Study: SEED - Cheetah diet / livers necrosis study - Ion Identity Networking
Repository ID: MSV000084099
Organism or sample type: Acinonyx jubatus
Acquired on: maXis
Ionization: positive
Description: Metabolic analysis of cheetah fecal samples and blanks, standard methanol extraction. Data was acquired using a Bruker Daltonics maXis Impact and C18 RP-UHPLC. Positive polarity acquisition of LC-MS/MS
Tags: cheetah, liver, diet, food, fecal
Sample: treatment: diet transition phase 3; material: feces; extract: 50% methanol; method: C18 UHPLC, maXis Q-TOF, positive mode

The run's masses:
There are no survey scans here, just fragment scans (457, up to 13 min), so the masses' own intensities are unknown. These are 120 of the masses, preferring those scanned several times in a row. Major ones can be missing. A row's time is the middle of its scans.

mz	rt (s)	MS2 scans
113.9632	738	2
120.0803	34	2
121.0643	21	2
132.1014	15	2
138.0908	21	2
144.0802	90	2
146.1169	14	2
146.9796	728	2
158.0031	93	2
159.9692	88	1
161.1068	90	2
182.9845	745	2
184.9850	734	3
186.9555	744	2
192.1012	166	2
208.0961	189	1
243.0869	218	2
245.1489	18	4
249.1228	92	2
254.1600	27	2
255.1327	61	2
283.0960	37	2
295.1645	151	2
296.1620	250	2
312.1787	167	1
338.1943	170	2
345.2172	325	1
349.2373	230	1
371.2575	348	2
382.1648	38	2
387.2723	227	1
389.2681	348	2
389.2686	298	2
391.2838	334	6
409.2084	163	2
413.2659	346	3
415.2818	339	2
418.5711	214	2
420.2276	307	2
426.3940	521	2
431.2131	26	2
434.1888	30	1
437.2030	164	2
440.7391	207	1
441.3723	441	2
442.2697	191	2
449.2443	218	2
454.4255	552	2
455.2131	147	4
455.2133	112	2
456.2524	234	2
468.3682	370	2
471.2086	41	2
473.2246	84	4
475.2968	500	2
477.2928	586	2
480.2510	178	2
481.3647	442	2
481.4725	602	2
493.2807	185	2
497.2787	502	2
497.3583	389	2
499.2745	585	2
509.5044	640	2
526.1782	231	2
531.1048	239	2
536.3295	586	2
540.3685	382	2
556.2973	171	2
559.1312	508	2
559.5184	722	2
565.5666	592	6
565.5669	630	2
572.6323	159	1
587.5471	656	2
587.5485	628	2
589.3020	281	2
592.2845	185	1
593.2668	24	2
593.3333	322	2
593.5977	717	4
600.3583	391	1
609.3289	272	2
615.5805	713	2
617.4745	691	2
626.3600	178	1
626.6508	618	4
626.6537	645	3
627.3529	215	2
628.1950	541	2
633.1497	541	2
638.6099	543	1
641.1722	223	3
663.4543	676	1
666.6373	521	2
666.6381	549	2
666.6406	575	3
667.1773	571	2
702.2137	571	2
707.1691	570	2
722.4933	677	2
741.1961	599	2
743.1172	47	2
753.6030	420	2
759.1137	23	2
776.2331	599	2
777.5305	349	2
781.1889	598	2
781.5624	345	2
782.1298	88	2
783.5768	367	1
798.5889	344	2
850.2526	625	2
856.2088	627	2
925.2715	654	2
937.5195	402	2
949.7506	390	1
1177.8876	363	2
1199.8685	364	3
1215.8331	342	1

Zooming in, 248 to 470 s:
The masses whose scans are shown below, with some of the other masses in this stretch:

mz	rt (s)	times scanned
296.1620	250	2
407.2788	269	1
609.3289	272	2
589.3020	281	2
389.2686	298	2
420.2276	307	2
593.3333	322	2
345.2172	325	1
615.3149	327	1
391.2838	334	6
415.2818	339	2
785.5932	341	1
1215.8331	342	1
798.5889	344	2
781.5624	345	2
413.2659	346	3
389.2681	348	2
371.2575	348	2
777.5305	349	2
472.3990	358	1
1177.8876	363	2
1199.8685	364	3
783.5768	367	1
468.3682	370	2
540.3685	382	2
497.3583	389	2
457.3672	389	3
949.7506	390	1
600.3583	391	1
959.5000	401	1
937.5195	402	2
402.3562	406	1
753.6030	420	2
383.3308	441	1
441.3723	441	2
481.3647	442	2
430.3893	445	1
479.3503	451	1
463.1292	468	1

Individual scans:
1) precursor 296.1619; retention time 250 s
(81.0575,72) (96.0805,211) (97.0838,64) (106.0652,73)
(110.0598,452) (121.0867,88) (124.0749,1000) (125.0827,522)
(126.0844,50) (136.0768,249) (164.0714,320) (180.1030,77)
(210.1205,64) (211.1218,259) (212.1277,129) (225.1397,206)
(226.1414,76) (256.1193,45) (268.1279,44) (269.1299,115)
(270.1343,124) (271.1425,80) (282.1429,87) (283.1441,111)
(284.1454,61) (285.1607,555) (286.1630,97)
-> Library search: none. Formula: undetermined. Fragments with one fitting formula: 110.0598 C6H8NO+, 106.0652 C7H8N+, 96.0805 C6H10N+.

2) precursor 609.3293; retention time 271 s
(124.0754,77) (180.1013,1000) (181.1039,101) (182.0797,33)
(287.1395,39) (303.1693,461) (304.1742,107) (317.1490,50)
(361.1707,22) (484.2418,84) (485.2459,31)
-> Ion C33H45N4O7+, likely [M+H]+ of C33H44N4O7; structure open. Likely class: Tetrapyrroles and derivatives.

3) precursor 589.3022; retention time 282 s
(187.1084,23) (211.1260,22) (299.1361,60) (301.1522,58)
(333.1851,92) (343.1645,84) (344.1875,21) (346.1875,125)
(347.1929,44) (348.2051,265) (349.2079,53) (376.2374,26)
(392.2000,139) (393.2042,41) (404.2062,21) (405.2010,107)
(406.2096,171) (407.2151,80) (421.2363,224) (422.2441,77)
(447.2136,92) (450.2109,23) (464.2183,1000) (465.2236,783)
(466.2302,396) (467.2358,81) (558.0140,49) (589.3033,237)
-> Ion C33H41N4O6+, likely [M+H]+ of C33H40N4O6; structure open. Likely class: Tetrapyrroles and derivatives.
Ranked candidates for C33H40N4O6 [M+H]+:
- 13% CC=C1C(=CC2=NC(=Cc3[nH]c(CC4NC(=O)C(CC)=C4C)c(C)c3CCC(=O)O)C(CCC(=O)O)=C2C)NC(=O)C1C (in silico)
- 87% not listed

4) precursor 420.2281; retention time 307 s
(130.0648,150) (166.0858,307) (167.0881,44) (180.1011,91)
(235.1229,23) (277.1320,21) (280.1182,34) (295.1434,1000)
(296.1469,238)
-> Ion formula probably C25H30N3O3+.

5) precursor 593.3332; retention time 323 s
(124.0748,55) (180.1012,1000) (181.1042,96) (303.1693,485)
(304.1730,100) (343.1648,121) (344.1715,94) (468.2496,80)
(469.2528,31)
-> Tentatively Urobilinogen, CCC1=C(C)C(Cc2[nH]c(Cc3[nH]c(CC4NC(=O)C(C)=C4CC)c(C)c3CCC(=O)O)c(CCC(=O)O)c2C)NC1=O (C33H44N4O6, [M+H]+). Likely class: Tetrapyrroles and derivatives.
Ranked candidates for C33H44N4O6 [M+H]+:
- 69% Urobilinogen, CCC1=C(C)C(Cc2[nH]c(Cc3[nH]c(CC4NC(=O)C(C)=C4CC)c(C)c3CCC(=O)O)c(CCC(=O)O)c2C)NC1=O
- 6% CCC1=C(C)C(Cc2[nH]c(Cc3[nH]c(CC4NC(=O)C(CC)=C4C)c(C)c3CCC(=O)O)c(CCC(=O)O)c2C)NC1=O
- 25% not listed

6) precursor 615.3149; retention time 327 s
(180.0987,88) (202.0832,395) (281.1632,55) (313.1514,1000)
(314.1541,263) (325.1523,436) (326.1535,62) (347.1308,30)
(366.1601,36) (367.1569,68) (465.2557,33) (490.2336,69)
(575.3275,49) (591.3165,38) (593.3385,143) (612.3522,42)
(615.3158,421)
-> Elutes with scan 5, and the two masses fit one molecule, C33H44N4O6, as [M+H]+ there and [M+Na]+ here. Likely Urobilinogen, CCC1=C(C)C(Cc2[nH]c(Cc3[nH]c(CC4NC(=O)C(C)=C4CC)c(C)c3CCC(=O)O)c(CCC(=O)O)c2C)NC1=O (C33H44N4O6, [M+Na]+). Likely class: Tetrapyrroles and derivatives.
Ranked candidates for C33H44N4O6 [M+Na]+:
- 70% Urobilinogen, CCC1=C(C)C(Cc2[nH]c(Cc3[nH]c(CC4NC(=O)C(C)=C4CC)c(C)c3CCC(=O)O)c(CCC(=O)O)c2C)NC1=O
- 8% CCC1=C(C)C(Cc2[nH]c(Cc3[nH]c(CC4NC(=O)C(CC)=C4C)c(C)c3CCC(=O)O)c(CCC(=O)O)c2C)NC1=O
- 22% not listed

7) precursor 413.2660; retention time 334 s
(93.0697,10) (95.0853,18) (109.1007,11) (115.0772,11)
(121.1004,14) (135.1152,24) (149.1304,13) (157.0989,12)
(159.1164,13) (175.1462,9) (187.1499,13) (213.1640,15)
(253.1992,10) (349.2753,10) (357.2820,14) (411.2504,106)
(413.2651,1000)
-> Ion formula probably C24H38NaO4+.

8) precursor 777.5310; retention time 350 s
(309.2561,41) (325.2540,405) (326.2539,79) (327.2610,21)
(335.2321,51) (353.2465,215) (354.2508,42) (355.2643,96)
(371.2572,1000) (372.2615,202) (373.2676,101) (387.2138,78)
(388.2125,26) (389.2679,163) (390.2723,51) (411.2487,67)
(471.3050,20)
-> Ion formula probably C48H73O8+. This ion alone may not settle the call.

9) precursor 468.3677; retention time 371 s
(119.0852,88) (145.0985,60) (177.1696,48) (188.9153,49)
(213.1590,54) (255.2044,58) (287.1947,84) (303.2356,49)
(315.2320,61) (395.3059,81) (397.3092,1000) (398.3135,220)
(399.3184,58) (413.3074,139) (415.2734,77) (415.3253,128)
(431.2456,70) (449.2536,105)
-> Likely trihydroxycholestanoic acid, CC(CCCC(C)C1CCC2C3C(O)CC4CC(O)CCC4(C)C3CC(O)C12C)C(=O)O or a close isomer (C27H46O5, [M+NH4]+). Likely class: Steroids and steroid derivatives. This scan alone may not settle the call.
Ranked candidates for C27H46O5 [M+NH4]+:
- 10% trihydroxycholestanoic acid, CC(CCCC(C)C1CCC2C3C(O)CC4CC(O)CCC4(C)C3CC(O)C12C)C(=O)O
- 6% CCCC1C(O)C2C(CC(O)C3(C)C(C(C)CCC(=O)O)CCC23)C2(C)CCC(O)CC12
- 5% 1beta,3alpha,7alpha-trihydroxy-5beta-cholestan-26-oic acid, CC(CCCC(C)C1CCC2C3C(O)CC4CC(O)CC(O)C4(C)C3CCC12C)C(=O)O
- 4% CC(CCCC(C)C1CC(O)C2C3C(O)CC4CC(O)CCC4(C)C3CCC12C)C(=O)O
- 75% not listed

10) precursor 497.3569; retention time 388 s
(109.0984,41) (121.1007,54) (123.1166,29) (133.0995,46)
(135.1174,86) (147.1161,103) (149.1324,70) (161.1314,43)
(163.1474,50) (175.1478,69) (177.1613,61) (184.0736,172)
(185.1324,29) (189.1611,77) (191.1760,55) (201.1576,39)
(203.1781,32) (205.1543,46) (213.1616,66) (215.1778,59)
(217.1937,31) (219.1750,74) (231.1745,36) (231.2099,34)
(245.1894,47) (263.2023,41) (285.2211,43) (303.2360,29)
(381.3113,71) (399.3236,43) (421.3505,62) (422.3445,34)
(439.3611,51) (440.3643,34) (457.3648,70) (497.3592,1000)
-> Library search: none. Formula: undetermined. Fragments with one fitting formula: 163.1474 C12H19+, 161.1314 C12H17+, 149.1324 C11H17+, 147.1161 C11H15+, 121.1007 C9H13+.

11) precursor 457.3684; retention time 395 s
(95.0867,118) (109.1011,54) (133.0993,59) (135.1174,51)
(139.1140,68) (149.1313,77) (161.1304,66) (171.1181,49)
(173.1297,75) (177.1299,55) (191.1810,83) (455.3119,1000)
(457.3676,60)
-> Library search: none. Formula: undetermined. Fragments with one fitting formula: 149.1313 C11H17+, 109.1011 C8H13+.

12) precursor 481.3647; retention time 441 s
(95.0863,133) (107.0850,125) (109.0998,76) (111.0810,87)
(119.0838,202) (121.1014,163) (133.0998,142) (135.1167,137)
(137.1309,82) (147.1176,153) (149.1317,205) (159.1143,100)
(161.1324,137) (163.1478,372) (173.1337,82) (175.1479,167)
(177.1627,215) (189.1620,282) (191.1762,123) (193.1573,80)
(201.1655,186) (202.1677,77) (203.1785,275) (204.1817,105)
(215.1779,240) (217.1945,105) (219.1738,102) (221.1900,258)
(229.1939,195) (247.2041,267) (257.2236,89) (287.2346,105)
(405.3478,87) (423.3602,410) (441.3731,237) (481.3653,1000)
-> Ion C30H50NaO3+, likely [M+Na]+ of C30H50O3; structure open.

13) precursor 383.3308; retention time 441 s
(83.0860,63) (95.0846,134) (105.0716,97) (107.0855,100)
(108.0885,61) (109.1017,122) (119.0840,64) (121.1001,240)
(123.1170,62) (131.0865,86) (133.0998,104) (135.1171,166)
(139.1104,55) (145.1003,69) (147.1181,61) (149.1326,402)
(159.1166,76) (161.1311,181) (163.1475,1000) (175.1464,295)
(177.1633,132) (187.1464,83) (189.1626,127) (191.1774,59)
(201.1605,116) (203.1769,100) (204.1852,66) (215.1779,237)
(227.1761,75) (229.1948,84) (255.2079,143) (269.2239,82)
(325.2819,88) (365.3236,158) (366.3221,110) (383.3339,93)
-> Ion C27H43O+, likely [M+H]+ of C27H42O; structure open. Likely class: Steroids and steroid derivatives.

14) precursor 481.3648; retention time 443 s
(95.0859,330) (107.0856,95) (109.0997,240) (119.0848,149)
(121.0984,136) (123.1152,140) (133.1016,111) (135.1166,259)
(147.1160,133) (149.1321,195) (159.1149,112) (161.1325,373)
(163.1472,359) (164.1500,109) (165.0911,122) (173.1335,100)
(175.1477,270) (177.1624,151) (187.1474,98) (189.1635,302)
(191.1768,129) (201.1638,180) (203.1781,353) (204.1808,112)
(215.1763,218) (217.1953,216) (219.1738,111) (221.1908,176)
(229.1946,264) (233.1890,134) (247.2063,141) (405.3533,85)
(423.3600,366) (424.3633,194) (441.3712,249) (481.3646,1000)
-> Ion C30H50NaO3+, likely [M+Na]+ of C30H50O3; structure open.

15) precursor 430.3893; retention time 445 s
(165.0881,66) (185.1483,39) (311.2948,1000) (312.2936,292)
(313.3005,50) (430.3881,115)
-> Composition C25H52NO4+; not identified further. This scan alone may not settle the call.

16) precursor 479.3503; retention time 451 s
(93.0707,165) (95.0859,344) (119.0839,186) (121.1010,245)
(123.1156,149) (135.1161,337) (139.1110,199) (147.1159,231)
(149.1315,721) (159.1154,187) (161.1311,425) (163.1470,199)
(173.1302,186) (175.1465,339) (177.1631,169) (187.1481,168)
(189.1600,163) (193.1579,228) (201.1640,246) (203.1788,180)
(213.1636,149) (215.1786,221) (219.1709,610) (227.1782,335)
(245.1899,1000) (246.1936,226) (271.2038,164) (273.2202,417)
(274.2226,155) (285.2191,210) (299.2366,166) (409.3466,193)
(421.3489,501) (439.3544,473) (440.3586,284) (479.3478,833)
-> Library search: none. Formula: undetermined. Fragments with one fitting formula: 161.1311 C12H17+, 149.1315 C11H17+, 135.1161 C10H15+, 121.1010 C9H13+, 95.0859 C7H11+.

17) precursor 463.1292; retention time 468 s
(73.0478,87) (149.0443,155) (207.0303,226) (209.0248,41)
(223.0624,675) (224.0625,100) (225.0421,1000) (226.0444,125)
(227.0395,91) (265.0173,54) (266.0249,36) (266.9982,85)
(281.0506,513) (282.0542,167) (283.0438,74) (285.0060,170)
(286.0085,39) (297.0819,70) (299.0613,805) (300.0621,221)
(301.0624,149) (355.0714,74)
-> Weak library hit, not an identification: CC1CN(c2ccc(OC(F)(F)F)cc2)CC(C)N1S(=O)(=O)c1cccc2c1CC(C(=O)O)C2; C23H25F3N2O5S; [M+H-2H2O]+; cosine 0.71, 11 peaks. Formula: undetermined.

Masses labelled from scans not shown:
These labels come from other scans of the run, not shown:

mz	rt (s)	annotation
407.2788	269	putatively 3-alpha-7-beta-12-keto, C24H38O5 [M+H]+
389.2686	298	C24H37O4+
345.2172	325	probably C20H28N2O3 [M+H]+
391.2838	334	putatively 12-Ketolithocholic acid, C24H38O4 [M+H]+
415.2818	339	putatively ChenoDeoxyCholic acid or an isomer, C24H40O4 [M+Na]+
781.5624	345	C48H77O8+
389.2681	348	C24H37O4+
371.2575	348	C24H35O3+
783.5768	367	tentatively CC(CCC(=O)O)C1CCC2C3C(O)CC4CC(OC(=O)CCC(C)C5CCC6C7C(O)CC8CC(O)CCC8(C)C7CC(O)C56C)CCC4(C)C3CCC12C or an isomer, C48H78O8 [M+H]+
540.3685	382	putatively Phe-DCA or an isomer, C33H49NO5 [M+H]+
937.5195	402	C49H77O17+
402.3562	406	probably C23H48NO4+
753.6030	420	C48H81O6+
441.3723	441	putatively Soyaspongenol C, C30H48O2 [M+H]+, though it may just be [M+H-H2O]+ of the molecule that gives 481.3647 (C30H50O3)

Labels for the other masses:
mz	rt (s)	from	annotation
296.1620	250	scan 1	unassigned
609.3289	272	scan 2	probably C33H44N4O7 [M+H]+
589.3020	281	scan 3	probably C33H40N4O6 [M+H]+
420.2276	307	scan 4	tentatively C25H30N3O3+
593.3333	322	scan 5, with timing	probably [M+H]+ of the molecule that gives 615.3149 (likely Urobilinogen)
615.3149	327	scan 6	likely Urobilinogen, C33H44N4O6 [M+Na]+
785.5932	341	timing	probably [2M+H]+ of the molecule that gives 415.2818 (putatively ChenoDeoxyCholic acid or an isomer)
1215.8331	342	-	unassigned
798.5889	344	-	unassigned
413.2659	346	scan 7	tentatively C24H38NaO4+
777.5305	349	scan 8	tentatively C48H73O8+
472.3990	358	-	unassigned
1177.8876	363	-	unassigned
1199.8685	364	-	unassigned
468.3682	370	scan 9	likely trihydroxycholestanoic acid or an isomer, C27H46O5 [M+NH4]+
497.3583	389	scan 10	unassigned
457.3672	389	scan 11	unassigned
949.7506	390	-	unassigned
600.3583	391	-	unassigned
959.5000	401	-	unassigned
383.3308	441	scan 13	probably C27H42O [M+H]+
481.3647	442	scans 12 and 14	probably C30H50O3 [M+Na]+
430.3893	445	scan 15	probably C25H52NO4+
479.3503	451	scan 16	unassigned
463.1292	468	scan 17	unassigned

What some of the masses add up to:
- At 327 s, 2 masses probably come from one molecule, likely Urobilinogen (C33H44N4O6): 615.3149 [M+Na]+ and 593.3333 [M+H]+.
- At 339 s, 2 masses probably come from one molecule, putatively ChenoDeoxyCholic acid or an isomer (C24H40O4): 415.2818 [M+Na]+ and 785.5932 [2M+H]+.